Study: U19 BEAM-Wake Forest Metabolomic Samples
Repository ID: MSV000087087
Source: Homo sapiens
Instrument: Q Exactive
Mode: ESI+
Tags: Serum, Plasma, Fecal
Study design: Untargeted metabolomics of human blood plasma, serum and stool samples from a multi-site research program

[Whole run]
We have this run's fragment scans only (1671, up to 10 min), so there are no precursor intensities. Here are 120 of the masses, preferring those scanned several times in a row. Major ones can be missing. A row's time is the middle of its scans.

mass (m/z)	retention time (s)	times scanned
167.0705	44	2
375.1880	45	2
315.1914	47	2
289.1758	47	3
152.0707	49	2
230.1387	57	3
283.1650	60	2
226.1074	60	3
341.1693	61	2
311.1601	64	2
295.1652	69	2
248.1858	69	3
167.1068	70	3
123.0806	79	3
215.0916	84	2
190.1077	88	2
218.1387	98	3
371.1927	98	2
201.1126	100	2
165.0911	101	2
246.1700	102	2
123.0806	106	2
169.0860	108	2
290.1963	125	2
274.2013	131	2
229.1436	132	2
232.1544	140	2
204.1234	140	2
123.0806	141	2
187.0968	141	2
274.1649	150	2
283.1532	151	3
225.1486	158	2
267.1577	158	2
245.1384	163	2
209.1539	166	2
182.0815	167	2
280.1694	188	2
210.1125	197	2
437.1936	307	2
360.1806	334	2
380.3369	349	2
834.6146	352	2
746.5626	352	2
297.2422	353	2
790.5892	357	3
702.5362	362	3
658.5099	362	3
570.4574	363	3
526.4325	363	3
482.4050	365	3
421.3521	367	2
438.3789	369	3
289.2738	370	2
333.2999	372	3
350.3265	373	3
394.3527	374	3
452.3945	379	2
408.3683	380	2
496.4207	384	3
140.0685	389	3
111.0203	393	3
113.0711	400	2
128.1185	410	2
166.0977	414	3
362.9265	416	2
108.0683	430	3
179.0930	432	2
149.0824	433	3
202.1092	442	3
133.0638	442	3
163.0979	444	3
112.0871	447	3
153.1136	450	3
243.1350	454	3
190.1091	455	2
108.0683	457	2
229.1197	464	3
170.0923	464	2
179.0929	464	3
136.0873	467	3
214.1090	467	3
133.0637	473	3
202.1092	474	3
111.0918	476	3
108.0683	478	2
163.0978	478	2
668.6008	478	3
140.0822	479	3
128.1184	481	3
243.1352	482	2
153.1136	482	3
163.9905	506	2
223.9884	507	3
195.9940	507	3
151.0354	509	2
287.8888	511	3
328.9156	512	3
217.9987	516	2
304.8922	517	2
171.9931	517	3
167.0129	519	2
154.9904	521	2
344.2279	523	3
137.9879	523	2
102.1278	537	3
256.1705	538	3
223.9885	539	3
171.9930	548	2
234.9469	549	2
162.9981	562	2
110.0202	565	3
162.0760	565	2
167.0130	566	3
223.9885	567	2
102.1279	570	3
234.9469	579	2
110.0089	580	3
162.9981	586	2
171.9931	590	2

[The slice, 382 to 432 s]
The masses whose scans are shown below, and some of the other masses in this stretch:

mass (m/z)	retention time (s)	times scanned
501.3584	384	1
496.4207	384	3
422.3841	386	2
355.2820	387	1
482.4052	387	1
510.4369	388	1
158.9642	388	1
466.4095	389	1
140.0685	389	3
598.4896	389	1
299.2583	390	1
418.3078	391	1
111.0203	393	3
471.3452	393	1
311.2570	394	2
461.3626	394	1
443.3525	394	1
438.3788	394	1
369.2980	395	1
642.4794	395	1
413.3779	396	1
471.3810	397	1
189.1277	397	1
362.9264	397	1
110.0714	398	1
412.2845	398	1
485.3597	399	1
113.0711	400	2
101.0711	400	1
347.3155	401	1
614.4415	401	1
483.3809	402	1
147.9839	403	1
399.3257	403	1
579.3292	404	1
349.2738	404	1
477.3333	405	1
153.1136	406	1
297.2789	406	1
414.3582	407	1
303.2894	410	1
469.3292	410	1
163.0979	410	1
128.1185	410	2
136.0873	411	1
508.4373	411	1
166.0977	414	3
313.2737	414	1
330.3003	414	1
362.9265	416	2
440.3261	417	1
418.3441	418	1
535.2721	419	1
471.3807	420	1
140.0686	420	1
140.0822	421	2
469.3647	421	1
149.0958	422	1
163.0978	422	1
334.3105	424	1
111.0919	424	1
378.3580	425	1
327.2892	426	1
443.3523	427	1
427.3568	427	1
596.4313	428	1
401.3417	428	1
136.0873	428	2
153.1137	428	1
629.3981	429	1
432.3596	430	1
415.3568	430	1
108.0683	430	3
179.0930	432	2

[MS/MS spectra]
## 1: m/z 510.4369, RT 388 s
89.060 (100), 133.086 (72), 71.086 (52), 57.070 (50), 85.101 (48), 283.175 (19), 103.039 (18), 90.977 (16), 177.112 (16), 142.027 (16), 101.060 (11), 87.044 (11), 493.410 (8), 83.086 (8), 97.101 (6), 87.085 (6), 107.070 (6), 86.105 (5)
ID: Tentatively CCCCCCCCCCCCCCCOCCOCCOCCOCCOCCOCCO or a related isomer (C27H56O7, [M+NH4]+). Class: Organooxygen compounds.
Peak assignments:
- 493.410 C27H57O7+ (NH3 lost)
- 283.175 C12H27O7+
- 107.070 C4H11O3+
- 103.039 C4H7O3+
- 101.060 C5H9O2+
- 97.101 C7H13+
- 87.044 C4H7O2+
- 85.101 C6H13+
- 83.086 C6H11+
- 71.086 C5H11+
- 57.070 C4H9+

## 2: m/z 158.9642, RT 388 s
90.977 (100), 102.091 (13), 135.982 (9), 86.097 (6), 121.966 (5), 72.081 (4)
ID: Reads as salt cluster ion. This scan alone may not settle the call.

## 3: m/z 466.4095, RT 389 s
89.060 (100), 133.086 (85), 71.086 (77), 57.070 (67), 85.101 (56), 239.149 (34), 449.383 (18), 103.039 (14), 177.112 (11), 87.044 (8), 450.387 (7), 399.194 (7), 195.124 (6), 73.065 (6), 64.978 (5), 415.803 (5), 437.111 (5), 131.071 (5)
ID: Tentatively CCCCCCCCCCCCCCCOCCOCCOCCOCCOCCO or a related isomer (C25H52O6, [M+NH4]+). Class: Organooxygen compounds.
Peak assignments:
- 449.383 C25H53O6+ (NH3 lost)
- 239.149 C10H23O6+
- 195.124 C8H19O5+
- 131.071 C6H11O3+
- 103.039 C4H7O3+
- 87.044 C4H7O2+
- 85.101 C6H13+
- 73.065 C4H9O+
- 71.086 C5H11+
- 57.070 C4H9+

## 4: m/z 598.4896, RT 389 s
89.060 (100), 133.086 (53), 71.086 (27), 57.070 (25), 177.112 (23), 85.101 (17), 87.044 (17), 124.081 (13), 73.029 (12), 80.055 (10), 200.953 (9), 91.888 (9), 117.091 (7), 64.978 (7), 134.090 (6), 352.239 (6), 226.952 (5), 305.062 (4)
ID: Tentatively CCCCCCCCCCCCCCCOCCOCCOCCOCCOCCOCCOCCOCCO or a related isomer (C31H64O9, [M+NH4]+). Class: Organooxygen compounds.
Peak assignments:
- 117.091 C6H13O2+
- 87.044 C4H7O2+
- 85.101 C6H13+
- 73.029 C3H5O2+
- 71.086 C5H11+
- 57.070 C4H9+

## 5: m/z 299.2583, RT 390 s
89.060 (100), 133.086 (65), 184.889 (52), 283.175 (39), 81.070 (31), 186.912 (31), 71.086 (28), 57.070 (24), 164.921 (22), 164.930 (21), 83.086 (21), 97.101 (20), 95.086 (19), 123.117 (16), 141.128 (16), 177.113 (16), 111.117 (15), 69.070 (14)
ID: C18H35O3+; most likely C18H34O3 as [M+H]+. No structure assigned.
Peak assignments:
- 141.128 C9H17O+ (C9H18O2 lost)
- 123.117 C9H15+ (C9H20O3 lost)
- 111.117 C8H15+ (C10H20O3 lost)
- 97.101 C7H13+
- 95.086 C7H11+
- 83.086 C6H11+
- 81.070 C6H9+
- 71.086 C5H11+
- 69.070 C5H9+
- 57.070 C4H9+

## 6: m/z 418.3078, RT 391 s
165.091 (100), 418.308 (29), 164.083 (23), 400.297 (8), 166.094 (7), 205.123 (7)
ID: Candidate ion formulas, none certain: C24H40N3O3+ 0.63. Top candidate: [M+H]+ of C24H39N3O3. If C24H40N3O3+: fragments: 400.297 C24H38N3O2+, 205.123 C13H17O2+, 165.091 C10H13O2+.

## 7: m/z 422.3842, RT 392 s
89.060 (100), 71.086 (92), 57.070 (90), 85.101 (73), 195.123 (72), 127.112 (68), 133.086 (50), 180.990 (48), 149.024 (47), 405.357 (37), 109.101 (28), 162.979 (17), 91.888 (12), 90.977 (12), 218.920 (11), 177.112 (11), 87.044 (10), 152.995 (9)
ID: C23H52NO5+; most likely C23H48O5 as [M+NH4]+. No structure assigned. Class: Organooxygen compounds.
Peak assignments:
- 405.357 C23H49O5+ (NH3 lost)
- 195.123 C8H19O5+
- 127.112 C8H15O+
- 109.101 C8H13+
- 87.044 C4H7O2+
- 85.101 C6H13+
- 71.086 C5H11+
- 57.070 C4H9+

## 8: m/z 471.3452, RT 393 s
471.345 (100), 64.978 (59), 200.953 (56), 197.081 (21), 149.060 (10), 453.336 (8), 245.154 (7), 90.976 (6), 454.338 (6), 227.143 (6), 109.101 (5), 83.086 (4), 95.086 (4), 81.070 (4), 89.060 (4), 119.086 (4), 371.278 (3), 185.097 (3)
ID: Low-mass fragments fit 119.086 C9H11+, 109.101 C8H13+, 95.086 C7H11+, 89.060 C4H9O2+, 83.086 C6H11+, 81.070 C6H9+.

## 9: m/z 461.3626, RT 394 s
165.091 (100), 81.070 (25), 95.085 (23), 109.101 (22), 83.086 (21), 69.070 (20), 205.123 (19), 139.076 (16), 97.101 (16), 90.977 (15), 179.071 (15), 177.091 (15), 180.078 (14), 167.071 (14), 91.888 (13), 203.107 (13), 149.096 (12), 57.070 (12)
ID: C29H49O4+; most likely C29H48O4 as [M+H]+. No structure assigned.
Ranked candidates for C29H48O4 [M+H]+:
- 13'-carboxy-alpha-tocopherol, Cc1c(C)c2c(c(C)c1O)CCC(C)(CCCC(C)CCCC(C)CCCC(C)C(=O)O)O2: 29%
- COC1=C(OC)C(=O)C(CC=C(C)CCCC(C)CCCC(C)CCCC(C)C)=C(C)C1=O: 6%
- not listed: 65%
Peak assignments:
- 205.123 C13H17O2+
- 203.107 C13H15O2+
- 180.078 C10H12O3+•
- 179.071 C10H11O3+
- 177.091 C11H13O2+
- 167.071 C9H11O3+
- 165.091 C10H13O2+
- 149.096 C10H13O+
- 139.076 C8H11O2+
- 109.101 C8H13+
- 97.101 C7H13+
- 95.085 C7H11+
- 83.086 C6H11+
- 81.070 C6H9+
- 69.070 C5H9+
- 57.070 C4H9+

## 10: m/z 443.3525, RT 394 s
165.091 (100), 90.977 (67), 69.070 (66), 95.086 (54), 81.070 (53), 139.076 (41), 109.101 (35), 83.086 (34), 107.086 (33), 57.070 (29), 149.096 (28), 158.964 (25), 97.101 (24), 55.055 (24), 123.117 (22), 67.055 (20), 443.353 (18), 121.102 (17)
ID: Appears at about the same time as scan 9, and the two masses fit one molecule, C29H48O4, as [M+H]+ there and [M+H-H2O]+ here. That would make the ion C29H47O3+.
Peak assignments:
- 443.353 precursor
- 165.091 C10H13O2+
- 149.096 C10H13O+
- 139.076 C8H11O2+
- 123.117 C9H15+
- 121.102 C9H13+
- 109.101 C8H13+
- 107.086 C8H11+
- 97.101 C7H13+
- 95.086 C7H11+
- 83.086 C6H11+
- 81.070 C6H9+
- 69.070 C5H9+
- 67.055 C5H7+
- 57.070 C4H9+
- 55.055 C4H7+

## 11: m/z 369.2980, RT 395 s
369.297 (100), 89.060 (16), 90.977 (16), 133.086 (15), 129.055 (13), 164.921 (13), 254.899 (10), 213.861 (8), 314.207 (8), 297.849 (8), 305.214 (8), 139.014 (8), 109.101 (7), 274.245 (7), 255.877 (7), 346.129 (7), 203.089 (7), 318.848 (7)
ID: Composition C20H42NaO4+; not identified further. This ion alone may not settle the call.

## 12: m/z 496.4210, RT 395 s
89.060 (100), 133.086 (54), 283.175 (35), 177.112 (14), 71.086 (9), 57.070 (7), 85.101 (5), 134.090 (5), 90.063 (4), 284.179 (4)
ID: C26H58NO7+; most likely C26H54O7 as [M+NH4]+. No structure assigned. Class: Organooxygen compounds.
Peak assignments:
- 283.175 C12H27O7+
- 85.101 C6H13+
- 71.086 C5H11+
- 57.070 C4H9+

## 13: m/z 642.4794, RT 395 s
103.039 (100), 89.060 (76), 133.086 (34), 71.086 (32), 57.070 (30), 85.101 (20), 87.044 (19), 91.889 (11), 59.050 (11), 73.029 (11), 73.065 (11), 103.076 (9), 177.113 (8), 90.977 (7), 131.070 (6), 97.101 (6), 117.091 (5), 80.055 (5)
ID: Tentatively CCCCCCCCCCCCCCOCCOCCOCCOCCOCCOCCOCCOCCOCC(=O)O or a related isomer (C32H64O11, [M+NH4]+). Class: Carboxylic acids and derivatives.
Peak assignments:
- 177.113 C8H17O4+
- 133.086 C6H13O3+
- 131.070 C6H11O3+
- 117.091 C6H13O2+
- 103.076 C5H11O2+
- 103.039 C4H7O3+
- 97.101 C7H13+
- 89.060 C4H9O2+
- 87.044 C4H7O2+
- 85.101 C6H13+
- 73.065 C4H9O+
- 73.029 C3H5O2+
- 71.086 C5H11+
- 59.050 C3H7O+
- 57.070 C4H9+

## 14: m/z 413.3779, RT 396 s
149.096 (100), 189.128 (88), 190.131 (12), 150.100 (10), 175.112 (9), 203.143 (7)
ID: Tentatively alpha-Tocopherol, Cc1c(C)c2c(c(C)c1O)CCC(C)(CCCC(C)CCCC(C)CCCC(C)C)O2 or a related isomer (C29H50O2, [M+H-H2O]+). Class: Prenol lipids.
Peak assignments:
- 203.143 C14H19O+
- 189.128 C13H17O+
- 175.112 C12H15O+
- 149.096 C10H13O+

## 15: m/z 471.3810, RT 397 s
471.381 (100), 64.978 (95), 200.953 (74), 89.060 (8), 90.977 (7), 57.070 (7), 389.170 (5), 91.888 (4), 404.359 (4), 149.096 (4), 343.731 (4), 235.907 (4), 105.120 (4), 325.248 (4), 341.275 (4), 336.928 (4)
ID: Low-mass fragments fit 89.060 C4H9O2+, 57.070 C4H9+.

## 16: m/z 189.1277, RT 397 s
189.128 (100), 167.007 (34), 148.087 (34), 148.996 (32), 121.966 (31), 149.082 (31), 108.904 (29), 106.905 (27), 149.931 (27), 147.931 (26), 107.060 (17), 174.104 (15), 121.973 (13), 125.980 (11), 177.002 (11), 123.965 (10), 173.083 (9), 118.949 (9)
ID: Ion formula probably C13H17O+. This scan alone may not settle the call. Much of the strong signal is not assigned to this ion.

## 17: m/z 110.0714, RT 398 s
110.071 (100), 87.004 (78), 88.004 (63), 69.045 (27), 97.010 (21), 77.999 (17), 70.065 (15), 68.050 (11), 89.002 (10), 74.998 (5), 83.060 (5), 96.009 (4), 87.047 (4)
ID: Composition C5H8N3+; not identified further. This scan alone may not settle the call. Much of the strong signal is not assigned to this ion.

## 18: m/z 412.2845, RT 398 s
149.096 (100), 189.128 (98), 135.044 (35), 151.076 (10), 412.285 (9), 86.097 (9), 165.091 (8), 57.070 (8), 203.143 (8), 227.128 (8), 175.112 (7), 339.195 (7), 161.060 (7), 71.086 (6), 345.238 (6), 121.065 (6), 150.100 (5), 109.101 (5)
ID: Composition C26H38NO3+; not identified further. Class: Benzodioxoles.
Peak assignments:
- 412.285 precursor
- 339.195 C22H27O3+ (C4H11N lost)
- 203.143 C14H19O+
- 189.128 C13H17O+
- 175.112 C12H15O+
- 165.091 C10H13O2+
- 161.060 C10H9O2+
- 151.076 C9H11O2+
- 149.096 C10H13O+
- 135.044 C8H7O2+
- 121.065 C8H9O+
- 109.101 C8H13+
- 86.097 C5H12N+
- 71.086 C5H11+
- 57.070 C4H9+

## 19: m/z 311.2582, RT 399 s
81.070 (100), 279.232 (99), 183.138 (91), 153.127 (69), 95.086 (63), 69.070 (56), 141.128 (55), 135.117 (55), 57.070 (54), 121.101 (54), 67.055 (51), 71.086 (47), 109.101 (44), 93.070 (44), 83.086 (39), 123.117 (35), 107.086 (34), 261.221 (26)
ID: Composition C19H35O3+; not identified further.
Peak assignments:
- 279.232 C18H31O2+ (CH4O lost)
- 261.221 C18H29O+
- 183.138 C11H19O2+ (C8H16O lost)
- 153.127 C10H17O+ (C9H18O2 lost)
- 141.128 C9H17O+ (C10H18O2 lost)
- 135.117 C10H15+ (C9H20O3 lost)
- 123.117 C9H15+ (C10H20O3 lost)
- 121.101 C9H13+ (C10H22O3 lost)
- 109.101 C8H13+
- 107.086 C8H11+
- 95.086 C7H11+
- 93.070 C7H9+
- 83.086 C6H11+
- 81.070 C6H9+
- 71.086 C5H11+
- 69.070 C5H9+
- 67.055 C5H7+
- 57.070 C4H9+

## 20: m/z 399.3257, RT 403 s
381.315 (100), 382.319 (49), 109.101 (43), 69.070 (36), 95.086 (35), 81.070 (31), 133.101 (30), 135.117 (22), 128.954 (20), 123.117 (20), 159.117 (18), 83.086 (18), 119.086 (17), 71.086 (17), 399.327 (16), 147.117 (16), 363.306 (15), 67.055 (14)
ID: Composition C27H43O2+; not identified further. Class: Steroids and steroid derivatives.
Ranked candidates for C27H46O4 [M+H-2H2O]+:
- CC(CCCC(C)(C)O)C1CCC2C3CC(=O)C4(O)CC(O)CCC4(C)C3CCC12C: 6%
- CC(CCCC(C)(C)O)C1CCC2C3CC(=O)C4C(O)C(O)CCC4(C)C3CCC12C: 5%
- not listed: 89%
Peak assignments:
- 399.327 precursor
- 381.315 C27H41O+ (H2O lost)
- 363.306 C27H39+ (2 H2O lost)
- 159.117 C12H15+
- 147.117 C11H15+
- 135.117 C10H15+
- 133.101 C10H13+
- 123.117 C9H15+
- 119.086 C9H11+
- 109.101 C8H13+
- 95.086 C7H11+
- 83.086 C6H11+
- 81.070 C6H9+
- 71.086 C5H11+
- 69.070 C5H9+
- 67.055 C5H7+

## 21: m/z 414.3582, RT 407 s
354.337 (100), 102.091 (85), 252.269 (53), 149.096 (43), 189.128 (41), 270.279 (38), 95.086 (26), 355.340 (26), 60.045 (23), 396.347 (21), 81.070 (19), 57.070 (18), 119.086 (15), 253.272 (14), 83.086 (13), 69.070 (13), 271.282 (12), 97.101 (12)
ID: Composition C24H48NO4+; not identified further.
Peak assignments:
- 396.347 C24H46NO3+ (H2O lost)
- 354.337 C22H44NO2+ (C2H4O2 lost)
- 270.279 C17H36NO+ (C7H12O3 lost)
- 252.269 C17H34N+ (C7H14O4 lost)
- 189.128 C13H17O+
- 149.096 C10H13O+
- 119.086 C9H11+
- 102.091 C5H12NO+
- 97.101 C7H13+
- 95.086 C7H11+
- 83.086 C6H11+
- 81.070 C6H9+
- 69.070 C5H9+
- 60.045 C2H6NO+
- 57.070 C4H9+

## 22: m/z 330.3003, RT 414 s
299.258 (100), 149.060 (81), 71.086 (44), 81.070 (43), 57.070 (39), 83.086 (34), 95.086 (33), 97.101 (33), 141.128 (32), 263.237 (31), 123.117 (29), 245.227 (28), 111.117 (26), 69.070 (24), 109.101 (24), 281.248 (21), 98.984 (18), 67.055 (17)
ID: Composition C19H40NO3+; not identified further.
Peak assignments:
- 299.258 C18H35O3+ (CH5N lost)
- 281.248 C18H33O2+
- 263.237 C18H31O+
- 245.227 C18H29+
- 141.128 C9H17O+ (C10H23NO2 lost)
- 123.117 C9H15+
- 111.117 C8H15+
- 109.101 C8H13+
- 97.101 C7H13+
- 95.086 C7H11+
- 83.086 C6H11+
- 81.070 C6H9+
- 71.086 C5H11+
- 69.070 C5H9+
- 67.055 C5H7+
- 57.070 C4H9+

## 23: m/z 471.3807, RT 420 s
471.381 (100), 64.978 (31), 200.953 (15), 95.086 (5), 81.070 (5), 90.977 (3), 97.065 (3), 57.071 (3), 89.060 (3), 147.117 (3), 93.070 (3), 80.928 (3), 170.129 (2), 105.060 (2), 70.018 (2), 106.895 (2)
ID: Low-mass fragments fit 170.129 C8H16N3O+, 147.117 C11H15+, 97.065 C6H9O+, 95.086 C7H11+, 93.070 C7H9+, 89.060 C4H9O2+, 81.070 C6H9+.

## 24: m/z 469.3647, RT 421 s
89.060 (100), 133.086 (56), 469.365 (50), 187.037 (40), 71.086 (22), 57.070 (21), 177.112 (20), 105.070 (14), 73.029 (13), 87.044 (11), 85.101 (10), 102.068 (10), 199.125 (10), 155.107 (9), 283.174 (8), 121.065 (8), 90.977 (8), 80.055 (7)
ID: Ion formula probably C29H50NaO3+. This ion alone may not settle the call.
Peak assignments:
- 469.365 precursor
- 187.037 C9H8NaO3+
- 155.107 C9H15O2+
- 121.065 C8H9O+
- 105.070 C8H9+
- 87.044 C4H7O2+
- 85.101 C6H13+
- 73.029 C3H5O2+
- 71.086 C5H11+
- 57.070 C4H9+

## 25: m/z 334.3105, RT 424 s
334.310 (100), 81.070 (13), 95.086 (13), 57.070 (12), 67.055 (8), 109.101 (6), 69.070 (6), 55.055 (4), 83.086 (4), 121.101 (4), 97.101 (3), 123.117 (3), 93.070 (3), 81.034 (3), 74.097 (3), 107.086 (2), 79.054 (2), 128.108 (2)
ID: Composition C22H40NO+; not identified further. Class: Fatty Acyls.
Peak assignments:
- 334.310 precursor
- 128.108 C7H14NO+
- 123.117 C9H15+
- 121.101 C9H13+
- 109.101 C8H13+
- 107.086 C8H11+
- 97.101 C7H13+
- 95.086 C7H11+
- 93.070 C7H9+
- 83.086 C6H11+
- 81.070 C6H9+
- 81.034 C5H5O+
- 79.054 C6H7+
- 74.097 C4H12N+
- 69.070 C5H9+
- 67.055 C5H7+
- 57.070 C4H9+
- 55.055 C4H7+

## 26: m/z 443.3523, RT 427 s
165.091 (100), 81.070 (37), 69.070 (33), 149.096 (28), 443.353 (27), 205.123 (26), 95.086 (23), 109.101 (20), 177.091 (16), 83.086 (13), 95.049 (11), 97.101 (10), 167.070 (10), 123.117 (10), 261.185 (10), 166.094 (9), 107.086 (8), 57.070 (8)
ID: Composition C29H47O3+; not identified further. Class: Prenol lipids.
Peak assignments:
- 443.353 precursor
- 261.185 C17H25O2+ (C12H22O lost)
- 205.123 C13H17O2+
- 177.091 C11H13O2+
- 167.070 C9H11O3+
- 165.091 C10H13O2+
- 149.096 C10H13O+
- 123.117 C9H15+
- 109.101 C8H13+
- 107.086 C8H11+
- 97.101 C7H13+
- 95.086 C7H11+
- 95.049 C6H7O+
- 83.086 C6H11+
- 81.070 C6H9+
- 69.070 C5H9+
- 57.070 C4H9+

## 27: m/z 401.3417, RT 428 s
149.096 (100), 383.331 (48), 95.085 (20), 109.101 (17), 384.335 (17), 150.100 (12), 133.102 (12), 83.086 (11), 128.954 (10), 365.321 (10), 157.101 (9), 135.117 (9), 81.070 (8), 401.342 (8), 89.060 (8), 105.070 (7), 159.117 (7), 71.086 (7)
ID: Composition C27H45O2+; not identified further. Class: Steroids and steroid derivatives.
Peak assignments:
- 401.342 precursor
- 383.331 C27H43O+ (H2O lost)
- 365.321 C27H41+ (2 H2O lost)
- 159.117 C12H15+
- 157.101 C12H13+
- 149.096 C10H13O+
- 135.117 C10H15+
- 133.102 C10H13+
- 109.101 C8H13+
- 105.070 C8H9+
- 95.085 C7H11+
- 83.086 C6H11+
- 81.070 C6H9+
- 71.086 C5H11+

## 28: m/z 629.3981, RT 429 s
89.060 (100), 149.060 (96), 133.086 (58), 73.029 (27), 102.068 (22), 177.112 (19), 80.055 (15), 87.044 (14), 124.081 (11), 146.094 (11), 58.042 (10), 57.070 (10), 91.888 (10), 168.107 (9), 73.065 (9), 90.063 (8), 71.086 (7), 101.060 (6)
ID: Low-mass fragments fit 133.086 C6H13O3+, 101.060 C5H9O2+, 89.060 C4H9O2+, 87.044 C4H7O2+, 73.065 C4H9O+, 73.029 C3H5O2+, 71.086 C5H11+, 57.070 C4H9+.

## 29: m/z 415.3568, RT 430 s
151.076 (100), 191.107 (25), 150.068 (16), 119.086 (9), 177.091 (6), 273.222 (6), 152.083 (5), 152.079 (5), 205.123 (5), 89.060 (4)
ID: Ion formula probably C28H47O2+. Class: Prenol lipids.
Ranked candidates for C28H46O2 [M+H]+:
- CC(C)=CCCC(C)CCCC(C)CCCC1(C)CCc2cc(O)c(C)c(C)c2O1: 25%
- CC(C)=CCCC(C)CCCC(C)CCCC1(C)CCc2c(C)c(O)cc(C)c2O1: 13%
- not listed: 62%
Peak assignments:
- 273.222 C19H29O+ (C9H18O lost)
- 205.123 C13H17O2+
- 191.107 C12H15O2+
- 177.091 C11H13O2+
- 151.076 C9H11O2+
- 150.068 C9H10O2+•
- 119.086 C9H11+

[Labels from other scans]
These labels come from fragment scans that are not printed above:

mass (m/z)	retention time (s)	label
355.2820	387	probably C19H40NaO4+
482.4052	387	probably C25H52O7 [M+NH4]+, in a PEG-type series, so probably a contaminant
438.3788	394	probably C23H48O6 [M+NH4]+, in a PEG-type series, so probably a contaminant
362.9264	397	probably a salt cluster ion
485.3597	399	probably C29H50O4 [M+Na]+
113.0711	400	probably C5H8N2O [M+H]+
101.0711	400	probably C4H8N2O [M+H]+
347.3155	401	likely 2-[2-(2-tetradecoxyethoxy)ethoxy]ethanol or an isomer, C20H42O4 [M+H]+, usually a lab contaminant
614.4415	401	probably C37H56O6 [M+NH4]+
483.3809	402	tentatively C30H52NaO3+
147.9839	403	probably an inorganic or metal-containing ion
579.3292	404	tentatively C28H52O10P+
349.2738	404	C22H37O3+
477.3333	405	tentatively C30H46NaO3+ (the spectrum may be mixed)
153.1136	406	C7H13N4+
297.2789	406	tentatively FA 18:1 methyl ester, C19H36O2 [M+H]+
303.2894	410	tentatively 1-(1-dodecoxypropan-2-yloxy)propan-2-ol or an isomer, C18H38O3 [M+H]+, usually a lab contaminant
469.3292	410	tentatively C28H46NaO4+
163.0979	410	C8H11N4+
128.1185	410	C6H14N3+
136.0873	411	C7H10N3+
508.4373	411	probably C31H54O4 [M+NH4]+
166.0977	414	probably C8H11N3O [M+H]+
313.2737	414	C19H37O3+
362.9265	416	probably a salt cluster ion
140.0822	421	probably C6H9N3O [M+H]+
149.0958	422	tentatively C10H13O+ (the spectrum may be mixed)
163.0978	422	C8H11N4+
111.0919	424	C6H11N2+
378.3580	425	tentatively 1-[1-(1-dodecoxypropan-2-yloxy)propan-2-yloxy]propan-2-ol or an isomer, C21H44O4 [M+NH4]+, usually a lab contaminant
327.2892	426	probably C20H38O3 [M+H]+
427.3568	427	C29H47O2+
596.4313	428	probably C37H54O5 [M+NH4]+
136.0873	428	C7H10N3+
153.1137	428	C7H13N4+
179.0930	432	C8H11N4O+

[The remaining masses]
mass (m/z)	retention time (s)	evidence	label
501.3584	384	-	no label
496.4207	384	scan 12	probably C26H54O7 [M+NH4]+, in a PEG-type series, so probably a contaminant
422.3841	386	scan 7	probably C23H48O5 [M+NH4]+, in a PEG-type series, so probably a contaminant
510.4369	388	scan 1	tentatively CCCCCCCCCCCCCCCOCCOCCOCCOCCOCCOCCO or an isomer, C27H56O7 [M+NH4]+, usually a lab contaminant
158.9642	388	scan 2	probably a salt cluster ion
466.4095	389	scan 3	tentatively CCCCCCCCCCCCCCCOCCOCCOCCOCCOCCO or an isomer, C25H52O6 [M+NH4]+, usually a lab contaminant
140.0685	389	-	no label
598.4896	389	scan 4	tentatively CCCCCCCCCCCCCCCOCCOCCOCCOCCOCCOCCOCCOCCO or an isomer, C31H64O9 [M+NH4]+, usually a lab contaminant
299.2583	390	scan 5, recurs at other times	probably C18H34O3 [M+H]+ (perhaps background, or a peak's tail)
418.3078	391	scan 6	no label
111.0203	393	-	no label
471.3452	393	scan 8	no label
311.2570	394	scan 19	C19H35O3+
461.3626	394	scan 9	probably C29H48O4 [M+H]+
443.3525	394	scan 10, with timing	probably [M+H-H2O]+ of the molecule that gives 461.3626 (C29H48O4)
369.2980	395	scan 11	probably C20H42NaO4+
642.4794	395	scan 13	tentatively CCCCCCCCCCCCCCOCCOCCOCCOCCOCCOCCOCCOCCOCC(=O)O or an isomer, C32H64O11 [M+NH4]+, usually a lab contaminant
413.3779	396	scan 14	tentatively alpha-Tocopherol or an isomer, C29H50O2 [M+H-H2O]+
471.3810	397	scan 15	no label
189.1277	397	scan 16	tentatively C13H17O+ (the spectrum may be mixed)
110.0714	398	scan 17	probably C5H8N3+ (the spectrum may be mixed)
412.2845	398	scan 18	C26H38NO3+
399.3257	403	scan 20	C27H43O2+
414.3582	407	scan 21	C24H48NO4+
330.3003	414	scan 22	C19H40NO3+
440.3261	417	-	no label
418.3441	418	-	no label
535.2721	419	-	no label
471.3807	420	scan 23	no label
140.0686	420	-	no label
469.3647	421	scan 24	tentatively C29H50NaO3+
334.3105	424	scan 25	C22H40NO+
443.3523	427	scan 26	C29H47O3+
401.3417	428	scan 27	C27H45O2+
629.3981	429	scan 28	no label
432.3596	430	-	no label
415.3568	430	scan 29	tentatively C28H47O2+
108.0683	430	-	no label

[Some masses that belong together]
- At 394 s, 2 masses probably come from one molecule, C29H48O4: 461.3626 [M+H]+ and 443.3525 [M+H-H2O]+.